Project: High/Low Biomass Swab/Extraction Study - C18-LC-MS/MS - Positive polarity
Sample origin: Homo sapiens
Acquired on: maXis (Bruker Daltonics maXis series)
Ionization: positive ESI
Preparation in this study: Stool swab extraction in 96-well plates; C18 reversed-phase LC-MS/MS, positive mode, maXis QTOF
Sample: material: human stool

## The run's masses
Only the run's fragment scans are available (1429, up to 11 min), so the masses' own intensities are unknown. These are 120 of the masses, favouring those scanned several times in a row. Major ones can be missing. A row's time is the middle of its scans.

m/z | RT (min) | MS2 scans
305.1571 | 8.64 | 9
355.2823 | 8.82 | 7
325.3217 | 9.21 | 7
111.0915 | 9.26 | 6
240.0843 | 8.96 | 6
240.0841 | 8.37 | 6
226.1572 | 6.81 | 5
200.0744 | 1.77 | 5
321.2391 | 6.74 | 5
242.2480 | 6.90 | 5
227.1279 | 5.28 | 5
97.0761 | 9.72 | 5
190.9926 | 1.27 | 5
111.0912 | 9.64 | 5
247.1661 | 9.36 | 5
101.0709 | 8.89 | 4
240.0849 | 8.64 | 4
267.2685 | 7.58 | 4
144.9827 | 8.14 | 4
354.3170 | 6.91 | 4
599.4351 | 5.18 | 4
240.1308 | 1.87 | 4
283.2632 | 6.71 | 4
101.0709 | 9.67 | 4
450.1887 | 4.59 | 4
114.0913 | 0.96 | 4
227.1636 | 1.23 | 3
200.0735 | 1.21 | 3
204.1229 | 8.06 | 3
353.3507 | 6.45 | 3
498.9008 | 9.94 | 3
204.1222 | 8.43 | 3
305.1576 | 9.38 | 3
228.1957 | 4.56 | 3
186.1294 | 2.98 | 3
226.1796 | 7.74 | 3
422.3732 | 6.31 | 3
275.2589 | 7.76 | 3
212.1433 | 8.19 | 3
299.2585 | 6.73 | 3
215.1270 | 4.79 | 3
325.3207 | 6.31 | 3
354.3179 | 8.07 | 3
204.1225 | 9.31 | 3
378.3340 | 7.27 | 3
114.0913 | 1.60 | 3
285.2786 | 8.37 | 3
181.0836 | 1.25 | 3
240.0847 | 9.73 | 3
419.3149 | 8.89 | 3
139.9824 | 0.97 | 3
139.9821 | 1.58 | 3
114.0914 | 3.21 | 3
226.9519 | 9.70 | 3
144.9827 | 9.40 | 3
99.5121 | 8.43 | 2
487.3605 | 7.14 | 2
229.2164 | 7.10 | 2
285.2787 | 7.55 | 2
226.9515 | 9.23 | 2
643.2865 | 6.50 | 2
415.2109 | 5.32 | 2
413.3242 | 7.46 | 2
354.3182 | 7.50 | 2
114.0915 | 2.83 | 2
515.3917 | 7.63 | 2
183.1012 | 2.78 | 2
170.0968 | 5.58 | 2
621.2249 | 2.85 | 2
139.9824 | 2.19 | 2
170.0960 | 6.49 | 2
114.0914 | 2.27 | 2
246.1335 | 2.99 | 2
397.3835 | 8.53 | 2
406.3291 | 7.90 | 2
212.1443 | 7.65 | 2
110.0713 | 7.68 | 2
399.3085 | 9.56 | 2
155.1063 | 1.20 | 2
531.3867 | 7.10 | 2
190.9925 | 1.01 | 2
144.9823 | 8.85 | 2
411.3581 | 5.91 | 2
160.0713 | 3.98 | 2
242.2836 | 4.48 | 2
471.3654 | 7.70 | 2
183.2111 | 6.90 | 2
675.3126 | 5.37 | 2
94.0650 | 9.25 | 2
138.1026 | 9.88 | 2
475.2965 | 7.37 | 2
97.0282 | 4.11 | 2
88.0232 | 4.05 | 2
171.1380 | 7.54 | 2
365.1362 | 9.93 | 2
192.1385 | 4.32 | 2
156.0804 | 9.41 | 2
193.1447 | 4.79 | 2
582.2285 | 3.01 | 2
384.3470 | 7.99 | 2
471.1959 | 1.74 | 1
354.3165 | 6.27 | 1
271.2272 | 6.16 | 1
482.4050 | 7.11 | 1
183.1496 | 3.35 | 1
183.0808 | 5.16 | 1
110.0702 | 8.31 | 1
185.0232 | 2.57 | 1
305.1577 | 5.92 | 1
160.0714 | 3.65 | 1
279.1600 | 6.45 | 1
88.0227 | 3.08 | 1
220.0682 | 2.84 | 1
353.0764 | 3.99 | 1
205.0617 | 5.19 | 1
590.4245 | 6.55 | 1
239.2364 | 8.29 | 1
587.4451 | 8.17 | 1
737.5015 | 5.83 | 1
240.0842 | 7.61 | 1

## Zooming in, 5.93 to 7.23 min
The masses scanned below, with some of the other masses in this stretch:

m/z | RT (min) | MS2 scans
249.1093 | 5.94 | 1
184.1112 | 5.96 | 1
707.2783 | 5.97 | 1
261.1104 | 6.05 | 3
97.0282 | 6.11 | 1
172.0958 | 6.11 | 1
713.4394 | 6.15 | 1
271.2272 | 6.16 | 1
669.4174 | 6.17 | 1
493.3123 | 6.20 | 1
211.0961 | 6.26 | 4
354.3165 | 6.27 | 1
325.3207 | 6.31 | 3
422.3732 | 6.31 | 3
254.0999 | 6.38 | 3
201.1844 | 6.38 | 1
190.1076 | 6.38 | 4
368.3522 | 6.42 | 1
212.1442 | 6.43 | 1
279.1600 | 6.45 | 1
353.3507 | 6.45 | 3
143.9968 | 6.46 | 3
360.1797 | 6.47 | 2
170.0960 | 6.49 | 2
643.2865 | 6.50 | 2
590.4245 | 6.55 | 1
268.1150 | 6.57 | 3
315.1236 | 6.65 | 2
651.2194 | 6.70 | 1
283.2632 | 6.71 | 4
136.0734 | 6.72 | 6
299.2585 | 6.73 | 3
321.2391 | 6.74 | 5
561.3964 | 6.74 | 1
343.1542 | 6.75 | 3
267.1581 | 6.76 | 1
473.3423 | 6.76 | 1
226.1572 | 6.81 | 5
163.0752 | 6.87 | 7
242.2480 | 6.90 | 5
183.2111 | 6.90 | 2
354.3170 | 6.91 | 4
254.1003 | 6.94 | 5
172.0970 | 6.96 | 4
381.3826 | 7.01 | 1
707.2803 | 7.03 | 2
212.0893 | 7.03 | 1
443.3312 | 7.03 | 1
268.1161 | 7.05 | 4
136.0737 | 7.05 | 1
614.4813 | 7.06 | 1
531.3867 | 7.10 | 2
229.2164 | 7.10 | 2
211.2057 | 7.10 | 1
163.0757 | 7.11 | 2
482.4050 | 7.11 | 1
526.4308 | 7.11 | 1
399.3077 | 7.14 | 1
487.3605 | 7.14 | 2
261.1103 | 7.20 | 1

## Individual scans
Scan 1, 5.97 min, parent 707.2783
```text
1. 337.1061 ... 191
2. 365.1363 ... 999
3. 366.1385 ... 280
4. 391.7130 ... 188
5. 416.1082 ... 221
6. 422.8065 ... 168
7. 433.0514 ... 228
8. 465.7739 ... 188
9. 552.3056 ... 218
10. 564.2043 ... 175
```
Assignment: [2M+Na]+ of C20H22O5; a weak lead is Di(propylene glycol) dibenzoate, CC(COCC(C)OC(=O)c1ccccc1)OC(=O)c1ccccc1 or something close to it. Another ion of the same compound would help confirm this. (p = 0.54).
Fragment ions:
- 433.0514 = C21H14NaO9+

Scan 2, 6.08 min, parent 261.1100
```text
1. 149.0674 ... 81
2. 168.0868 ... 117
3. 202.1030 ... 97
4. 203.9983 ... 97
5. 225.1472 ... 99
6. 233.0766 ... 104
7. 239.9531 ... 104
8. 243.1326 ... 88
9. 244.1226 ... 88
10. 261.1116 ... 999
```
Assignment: Best ion formula, uncertain: C13H18NaO4+. Another ion of the same compound would help confirm this.

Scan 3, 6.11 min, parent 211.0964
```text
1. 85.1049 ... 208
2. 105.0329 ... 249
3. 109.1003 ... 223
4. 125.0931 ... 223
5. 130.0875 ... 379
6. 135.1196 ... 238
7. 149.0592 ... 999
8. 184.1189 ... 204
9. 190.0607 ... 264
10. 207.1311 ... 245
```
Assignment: Best ion formula, uncertain: C11H15O4+. Much of the strong signal is not assigned to this ion.

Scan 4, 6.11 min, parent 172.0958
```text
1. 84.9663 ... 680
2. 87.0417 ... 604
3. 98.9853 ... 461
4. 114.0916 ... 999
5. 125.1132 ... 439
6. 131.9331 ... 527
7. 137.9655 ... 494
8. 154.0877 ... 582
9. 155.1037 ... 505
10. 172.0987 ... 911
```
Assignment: Best ion formula, uncertain: C8H14NO3+. A better scan would help confirm this. Much of the strong signal is not assigned to this ion.

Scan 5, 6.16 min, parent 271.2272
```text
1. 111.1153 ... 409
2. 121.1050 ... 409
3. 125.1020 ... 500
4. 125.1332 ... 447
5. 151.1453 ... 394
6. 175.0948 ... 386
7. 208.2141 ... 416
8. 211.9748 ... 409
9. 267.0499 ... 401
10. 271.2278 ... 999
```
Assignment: Best ion formula, uncertain: C16H31O3+. A better scan would help confirm this. Much of the strong signal is not assigned to this ion.

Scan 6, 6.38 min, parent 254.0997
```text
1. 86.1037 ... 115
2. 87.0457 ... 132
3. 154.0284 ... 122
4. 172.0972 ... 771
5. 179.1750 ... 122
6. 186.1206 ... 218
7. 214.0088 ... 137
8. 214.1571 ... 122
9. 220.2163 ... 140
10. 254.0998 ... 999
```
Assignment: Best ion formula, uncertain: C10H17NNaO5+. A better scan would help confirm this.

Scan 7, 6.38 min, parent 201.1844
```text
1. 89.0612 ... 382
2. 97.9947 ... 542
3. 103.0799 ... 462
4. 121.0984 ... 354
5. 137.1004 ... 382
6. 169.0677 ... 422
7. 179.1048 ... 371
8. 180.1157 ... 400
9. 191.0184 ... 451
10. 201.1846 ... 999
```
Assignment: Best ion formula, uncertain: C12H25O2+. A better scan would help confirm this. Much of the strong signal is not assigned to this ion.

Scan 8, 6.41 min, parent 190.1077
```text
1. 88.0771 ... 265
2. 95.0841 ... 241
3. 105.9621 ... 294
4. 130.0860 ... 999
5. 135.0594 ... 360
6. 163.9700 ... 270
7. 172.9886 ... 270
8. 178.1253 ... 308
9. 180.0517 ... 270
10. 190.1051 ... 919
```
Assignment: Precursor loses C2H4O2 to 130.0860. Low-mass fragments fit 88.0771 C4H10NO+.

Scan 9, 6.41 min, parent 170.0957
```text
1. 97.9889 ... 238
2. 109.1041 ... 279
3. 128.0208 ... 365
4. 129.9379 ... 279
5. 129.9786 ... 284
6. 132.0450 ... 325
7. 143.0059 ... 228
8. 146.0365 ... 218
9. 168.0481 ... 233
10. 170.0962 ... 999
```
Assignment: Best ion formula, uncertain: C12H12N+. May be an in-source fragment. Much of the strong signal is not assigned to this ion.

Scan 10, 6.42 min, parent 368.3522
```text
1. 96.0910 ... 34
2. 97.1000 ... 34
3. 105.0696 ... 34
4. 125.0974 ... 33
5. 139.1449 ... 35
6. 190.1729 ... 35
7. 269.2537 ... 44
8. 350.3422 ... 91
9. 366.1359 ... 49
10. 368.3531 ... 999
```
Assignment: Best ion formula, uncertain: C23H46NO2+.

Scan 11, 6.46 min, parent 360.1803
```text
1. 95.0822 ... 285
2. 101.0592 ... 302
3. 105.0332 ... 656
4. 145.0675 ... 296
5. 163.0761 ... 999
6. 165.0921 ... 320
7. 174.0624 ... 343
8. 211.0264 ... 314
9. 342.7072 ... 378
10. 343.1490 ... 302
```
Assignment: Ion formula C20H26NO5+; adduct and structure open. A better scan would help confirm this. Much of the strong signal is not assigned to this ion.

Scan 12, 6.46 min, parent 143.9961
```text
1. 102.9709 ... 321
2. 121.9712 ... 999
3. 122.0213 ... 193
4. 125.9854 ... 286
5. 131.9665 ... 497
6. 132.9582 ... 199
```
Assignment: Likely inorganic or metal-containing ion. A better scan would help confirm this. (p = 0.71)

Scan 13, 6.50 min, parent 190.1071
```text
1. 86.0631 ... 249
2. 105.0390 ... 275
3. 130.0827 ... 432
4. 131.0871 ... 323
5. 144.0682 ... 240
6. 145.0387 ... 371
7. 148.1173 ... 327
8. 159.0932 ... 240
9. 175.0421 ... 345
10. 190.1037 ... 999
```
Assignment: Not annotated.

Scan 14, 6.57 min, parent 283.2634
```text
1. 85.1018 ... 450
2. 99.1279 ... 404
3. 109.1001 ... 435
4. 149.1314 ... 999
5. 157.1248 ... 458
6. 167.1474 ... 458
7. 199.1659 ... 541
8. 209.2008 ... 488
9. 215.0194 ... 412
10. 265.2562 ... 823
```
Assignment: Best ion formula, uncertain: C18H35O2+. Much of the strong signal is not assigned to this ion.

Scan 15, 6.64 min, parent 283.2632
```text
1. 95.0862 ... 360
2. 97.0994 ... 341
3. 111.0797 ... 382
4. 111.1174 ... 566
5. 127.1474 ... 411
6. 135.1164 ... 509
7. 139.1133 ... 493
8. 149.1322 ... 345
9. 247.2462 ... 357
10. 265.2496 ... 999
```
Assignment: Ion formula C18H35O2+; adduct and structure open.

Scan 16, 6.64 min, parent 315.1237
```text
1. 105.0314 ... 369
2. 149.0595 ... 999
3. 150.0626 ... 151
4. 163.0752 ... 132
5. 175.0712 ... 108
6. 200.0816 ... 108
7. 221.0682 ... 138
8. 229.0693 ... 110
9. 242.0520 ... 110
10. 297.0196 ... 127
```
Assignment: Likely Diethylene glycol dibenzoate, O=C(OCCOCCOC(=O)c1ccccc1)c1ccccc1 (C18H18O5, [M+H]+).

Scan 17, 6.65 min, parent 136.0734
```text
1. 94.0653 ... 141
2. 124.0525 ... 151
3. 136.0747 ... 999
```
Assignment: Best ion formula, uncertain: C6H11NNaO+. A better scan would help confirm this.

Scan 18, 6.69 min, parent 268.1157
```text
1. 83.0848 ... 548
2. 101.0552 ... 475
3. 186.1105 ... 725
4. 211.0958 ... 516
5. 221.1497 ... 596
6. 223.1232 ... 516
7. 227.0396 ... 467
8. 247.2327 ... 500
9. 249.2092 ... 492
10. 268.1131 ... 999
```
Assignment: Low-mass fragments fit 83.0848 C6H11+.

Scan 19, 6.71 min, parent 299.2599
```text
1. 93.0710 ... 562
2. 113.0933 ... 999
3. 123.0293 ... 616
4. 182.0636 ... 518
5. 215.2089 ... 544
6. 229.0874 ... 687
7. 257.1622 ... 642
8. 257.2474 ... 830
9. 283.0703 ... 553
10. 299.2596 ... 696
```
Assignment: Best ion formula, uncertain: C18H35O3+. A better scan would help confirm this. Much of the strong signal is not assigned to this ion.

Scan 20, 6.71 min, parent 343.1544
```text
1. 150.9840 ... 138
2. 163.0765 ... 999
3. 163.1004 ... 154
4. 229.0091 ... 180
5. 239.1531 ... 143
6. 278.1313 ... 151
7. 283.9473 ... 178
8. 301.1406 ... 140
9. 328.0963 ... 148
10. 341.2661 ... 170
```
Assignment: Best ion formula, uncertain: C20H23O5+. Much of the strong signal is not assigned to this ion.

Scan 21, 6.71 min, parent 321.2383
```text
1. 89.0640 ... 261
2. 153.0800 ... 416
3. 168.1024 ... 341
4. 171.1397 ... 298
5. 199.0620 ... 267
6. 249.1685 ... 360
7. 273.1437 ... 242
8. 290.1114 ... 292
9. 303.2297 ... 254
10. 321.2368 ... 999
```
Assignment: Low-mass fragments fit 171.1397 C10H19O2+. Tentative formulas, best first: C15H33N2O5+, score 0.35.

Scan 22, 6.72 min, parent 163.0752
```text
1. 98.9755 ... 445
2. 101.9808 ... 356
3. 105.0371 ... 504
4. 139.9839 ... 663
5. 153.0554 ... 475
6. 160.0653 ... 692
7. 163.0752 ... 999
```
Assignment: Best ion formula, uncertain: C10H11O2+. A better scan would help confirm this. Much of the strong signal is not assigned to this ion.

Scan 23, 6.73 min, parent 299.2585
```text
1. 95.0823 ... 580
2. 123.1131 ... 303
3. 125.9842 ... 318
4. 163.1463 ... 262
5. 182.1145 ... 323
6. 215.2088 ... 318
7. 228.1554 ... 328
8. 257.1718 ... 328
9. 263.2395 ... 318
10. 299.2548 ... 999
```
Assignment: No confident match or formula.

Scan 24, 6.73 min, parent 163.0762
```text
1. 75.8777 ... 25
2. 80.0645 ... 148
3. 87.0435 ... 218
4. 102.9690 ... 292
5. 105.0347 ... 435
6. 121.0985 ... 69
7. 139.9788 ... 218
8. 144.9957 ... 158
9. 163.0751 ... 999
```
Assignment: Best ion formula, uncertain: C10H11O2+. May be an in-source fragment.

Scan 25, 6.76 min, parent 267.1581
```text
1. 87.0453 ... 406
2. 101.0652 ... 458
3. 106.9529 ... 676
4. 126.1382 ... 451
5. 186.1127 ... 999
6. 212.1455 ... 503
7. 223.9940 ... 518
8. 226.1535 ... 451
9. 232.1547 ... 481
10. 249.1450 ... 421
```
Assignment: Precursor loses C2H8NO4P to 126.1382. Low-mass fragments fit 87.0453 C4H7O2+.

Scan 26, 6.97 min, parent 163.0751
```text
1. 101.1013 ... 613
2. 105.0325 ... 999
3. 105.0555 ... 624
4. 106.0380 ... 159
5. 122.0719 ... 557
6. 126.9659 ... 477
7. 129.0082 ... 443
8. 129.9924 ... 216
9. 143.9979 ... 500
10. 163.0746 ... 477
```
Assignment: Likely formula C10H10O2 ([M+H]+, ion C10H11O2+).

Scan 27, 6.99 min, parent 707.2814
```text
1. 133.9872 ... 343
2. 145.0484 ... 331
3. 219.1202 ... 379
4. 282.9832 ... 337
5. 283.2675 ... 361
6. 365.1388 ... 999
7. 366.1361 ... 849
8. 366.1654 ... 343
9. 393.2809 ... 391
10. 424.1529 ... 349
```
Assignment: Best ion formula, uncertain: C40H44NaO10+. Another ion of the same compound would help confirm this. (p = 0.61).
Fragment ions:
- 393.2809 = C27H37O2+

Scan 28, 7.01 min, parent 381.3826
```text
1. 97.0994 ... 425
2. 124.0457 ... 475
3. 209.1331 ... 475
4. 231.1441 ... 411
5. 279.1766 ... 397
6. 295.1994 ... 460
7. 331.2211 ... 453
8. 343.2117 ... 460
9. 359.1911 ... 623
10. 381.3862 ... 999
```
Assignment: Not annotated.

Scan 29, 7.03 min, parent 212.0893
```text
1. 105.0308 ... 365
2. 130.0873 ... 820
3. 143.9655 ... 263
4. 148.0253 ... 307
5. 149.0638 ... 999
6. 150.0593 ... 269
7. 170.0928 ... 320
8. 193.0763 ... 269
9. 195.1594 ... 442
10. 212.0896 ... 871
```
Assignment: Best ion formula, uncertain: C8H15NNaO4+. Another ion of the same compound would help confirm this.

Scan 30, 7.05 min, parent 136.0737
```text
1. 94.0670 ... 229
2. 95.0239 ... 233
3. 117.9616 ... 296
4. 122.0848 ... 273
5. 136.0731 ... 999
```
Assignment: Ion formula C6H11NNaO+; adduct and structure open. Another ion of the same compound would help confirm this.

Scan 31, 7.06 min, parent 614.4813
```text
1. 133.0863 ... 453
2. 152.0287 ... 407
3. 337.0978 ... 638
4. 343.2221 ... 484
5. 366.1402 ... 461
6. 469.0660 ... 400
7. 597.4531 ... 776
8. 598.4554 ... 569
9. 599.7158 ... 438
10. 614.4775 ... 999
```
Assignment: Precursor loses NH3 to 597.4531.

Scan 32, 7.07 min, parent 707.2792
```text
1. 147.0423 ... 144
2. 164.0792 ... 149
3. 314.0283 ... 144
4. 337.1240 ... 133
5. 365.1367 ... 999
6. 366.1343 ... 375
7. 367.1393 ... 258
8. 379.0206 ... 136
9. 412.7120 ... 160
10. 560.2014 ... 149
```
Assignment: Best ion formula, uncertain: C40H44NaO10+. Another ion of the same compound would help confirm this.

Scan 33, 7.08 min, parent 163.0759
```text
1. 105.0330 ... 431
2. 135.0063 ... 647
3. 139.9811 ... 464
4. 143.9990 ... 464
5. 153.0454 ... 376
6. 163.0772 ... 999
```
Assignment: Best ion formula, uncertain: C10H11O2+. A better scan would help confirm this.

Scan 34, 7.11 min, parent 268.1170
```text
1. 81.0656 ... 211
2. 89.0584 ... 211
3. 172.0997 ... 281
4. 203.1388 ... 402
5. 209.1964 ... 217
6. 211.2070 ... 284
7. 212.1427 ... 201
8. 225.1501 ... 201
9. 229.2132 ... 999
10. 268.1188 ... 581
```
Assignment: Low-mass fragments fit 89.0584 C4H9O2+. Possible markers: 89.0584 (polyethylene glycol unit).

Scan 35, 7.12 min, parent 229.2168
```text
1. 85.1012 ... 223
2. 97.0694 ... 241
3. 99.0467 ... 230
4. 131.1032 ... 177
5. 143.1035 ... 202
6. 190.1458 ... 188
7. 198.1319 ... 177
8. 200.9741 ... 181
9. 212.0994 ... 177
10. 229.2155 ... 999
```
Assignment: Ion formula C14H29O2+; adduct and structure open. A better scan would help confirm this. Much of the strong signal is not assigned to this ion.

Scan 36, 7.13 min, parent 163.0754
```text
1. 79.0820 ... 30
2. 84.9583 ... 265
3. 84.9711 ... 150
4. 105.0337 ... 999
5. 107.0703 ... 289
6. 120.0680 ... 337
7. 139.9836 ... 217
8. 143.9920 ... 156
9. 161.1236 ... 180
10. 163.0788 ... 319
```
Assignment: Best ion formula, uncertain: C10H11O2+.

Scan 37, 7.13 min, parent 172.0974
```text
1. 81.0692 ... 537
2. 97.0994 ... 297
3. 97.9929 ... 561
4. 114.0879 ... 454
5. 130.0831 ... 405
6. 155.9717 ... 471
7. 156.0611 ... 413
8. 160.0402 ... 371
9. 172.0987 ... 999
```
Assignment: Best ion formula, uncertain: C8H14NO3+. A better scan would help confirm this. Much of the strong signal is not assigned to this ion.

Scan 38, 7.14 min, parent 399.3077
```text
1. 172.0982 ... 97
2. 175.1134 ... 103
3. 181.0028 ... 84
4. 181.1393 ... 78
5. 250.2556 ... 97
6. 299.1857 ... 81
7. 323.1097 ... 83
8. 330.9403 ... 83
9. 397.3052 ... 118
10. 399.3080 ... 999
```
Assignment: Best ion formula, uncertain: C21H44NaO5+. Another ion of the same compound would help confirm this.

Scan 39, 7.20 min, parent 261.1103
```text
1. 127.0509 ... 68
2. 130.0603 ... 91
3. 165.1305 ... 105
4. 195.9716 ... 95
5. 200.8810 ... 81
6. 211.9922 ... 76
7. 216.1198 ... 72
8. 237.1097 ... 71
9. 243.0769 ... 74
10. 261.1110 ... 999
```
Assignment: Best ion formula, uncertain: C13H18NaO4+. Another ion of the same compound would help confirm this.

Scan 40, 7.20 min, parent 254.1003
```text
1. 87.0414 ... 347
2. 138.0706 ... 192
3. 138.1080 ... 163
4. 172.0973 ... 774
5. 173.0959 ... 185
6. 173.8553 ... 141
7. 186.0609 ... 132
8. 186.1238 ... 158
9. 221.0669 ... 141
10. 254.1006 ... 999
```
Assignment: Best ion formula, uncertain: C10H17NNaO5+.

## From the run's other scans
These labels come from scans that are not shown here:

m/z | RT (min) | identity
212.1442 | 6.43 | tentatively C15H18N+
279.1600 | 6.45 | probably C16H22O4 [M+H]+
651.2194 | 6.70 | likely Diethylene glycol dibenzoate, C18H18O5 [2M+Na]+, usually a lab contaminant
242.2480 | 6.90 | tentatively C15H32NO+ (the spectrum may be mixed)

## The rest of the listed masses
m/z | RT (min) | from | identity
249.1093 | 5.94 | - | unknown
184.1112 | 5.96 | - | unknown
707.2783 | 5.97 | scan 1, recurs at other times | tentatively Di(propylene glycol) dibenzoate or an isomer, C20H22O5 [2M+Na]+, usually a lab contaminant (perhaps background, or a peak's tail)
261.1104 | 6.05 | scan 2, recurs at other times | tentatively C13H18NaO4+ (perhaps background, or a peak's tail)
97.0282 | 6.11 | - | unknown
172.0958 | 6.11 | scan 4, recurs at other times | tentatively C8H14NO3+ (the spectrum may be mixed) (perhaps background, or a peak's tail)
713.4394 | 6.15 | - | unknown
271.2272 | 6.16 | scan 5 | tentatively C16H31O3+ (the spectrum may be mixed)
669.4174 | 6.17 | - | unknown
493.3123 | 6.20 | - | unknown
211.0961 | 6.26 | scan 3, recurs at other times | tentatively C11H15O4+ (the spectrum may be mixed) (perhaps background, or a peak's tail)
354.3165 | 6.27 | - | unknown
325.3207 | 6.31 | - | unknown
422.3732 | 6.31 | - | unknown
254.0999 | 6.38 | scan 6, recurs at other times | tentatively C10H17NNaO5+ (perhaps background, or a peak's tail)
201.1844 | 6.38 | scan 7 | tentatively C12H25O2+ (the spectrum may be mixed)
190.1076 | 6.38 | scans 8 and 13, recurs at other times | unknown (perhaps background, or a peak's tail)
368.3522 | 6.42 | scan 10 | tentatively C23H46NO2+
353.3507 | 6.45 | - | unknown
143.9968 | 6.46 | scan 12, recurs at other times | probably an inorganic or metal-containing ion (perhaps background, or a peak's tail)
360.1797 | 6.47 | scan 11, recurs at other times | probably C20H26NO5+ (the spectrum may be mixed) (perhaps background, or a peak's tail)
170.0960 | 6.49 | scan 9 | tentatively C12H12N+ (the spectrum may be mixed)
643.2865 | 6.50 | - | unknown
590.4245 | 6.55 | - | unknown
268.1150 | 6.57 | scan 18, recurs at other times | unknown (perhaps background, or a peak's tail)
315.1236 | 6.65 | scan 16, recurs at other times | likely Diethylene glycol dibenzoate, C18H18O5 [M+H]+, usually a lab contaminant (perhaps background, or a peak's tail)
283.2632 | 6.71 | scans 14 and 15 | tentatively C18H35O2+ (the spectrum may be mixed)
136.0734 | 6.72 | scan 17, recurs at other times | tentatively C6H11NNaO+ (perhaps background, or a peak's tail)
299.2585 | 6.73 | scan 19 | tentatively C18H35O3+ (the spectrum may be mixed)
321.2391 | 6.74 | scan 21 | unknown
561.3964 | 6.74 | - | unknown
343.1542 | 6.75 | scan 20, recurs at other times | tentatively C20H23O5+ (the spectrum may be mixed) (perhaps background, or a peak's tail)
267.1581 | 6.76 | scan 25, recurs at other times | unknown (perhaps background, or a peak's tail)
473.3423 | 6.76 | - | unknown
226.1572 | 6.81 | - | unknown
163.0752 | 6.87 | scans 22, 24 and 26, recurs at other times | probably C10H10O2 [M+H]+ (perhaps background, or a peak's tail)
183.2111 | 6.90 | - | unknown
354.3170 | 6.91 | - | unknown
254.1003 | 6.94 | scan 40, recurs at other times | tentatively C10H17NNaO5+ (perhaps background, or a peak's tail)
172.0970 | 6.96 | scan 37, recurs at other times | tentatively C8H14NO3+ (the spectrum may be mixed) (perhaps background, or a peak's tail)
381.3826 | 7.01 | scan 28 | unknown
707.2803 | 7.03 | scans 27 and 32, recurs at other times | tentatively C40H44NaO10+ (perhaps background, or a peak's tail)
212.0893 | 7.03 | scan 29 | tentatively C8H15NNaO4+
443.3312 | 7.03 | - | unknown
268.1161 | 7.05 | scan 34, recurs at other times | unknown (perhaps background, or a peak's tail)
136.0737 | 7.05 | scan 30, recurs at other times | probably C6H11NNaO+ (perhaps background, or a peak's tail)
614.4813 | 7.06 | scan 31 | unknown
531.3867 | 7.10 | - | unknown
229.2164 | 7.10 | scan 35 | probably C14H29O2+ (the spectrum may be mixed)
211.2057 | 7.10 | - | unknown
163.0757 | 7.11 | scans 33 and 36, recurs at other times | tentatively C10H11O2+ (perhaps background, or a peak's tail)
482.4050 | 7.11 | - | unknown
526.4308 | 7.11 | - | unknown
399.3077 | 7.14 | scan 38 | tentatively C21H44NaO5+
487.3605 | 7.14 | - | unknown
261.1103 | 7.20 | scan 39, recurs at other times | tentatively C13H18NaO4+ (perhaps background, or a peak's tail)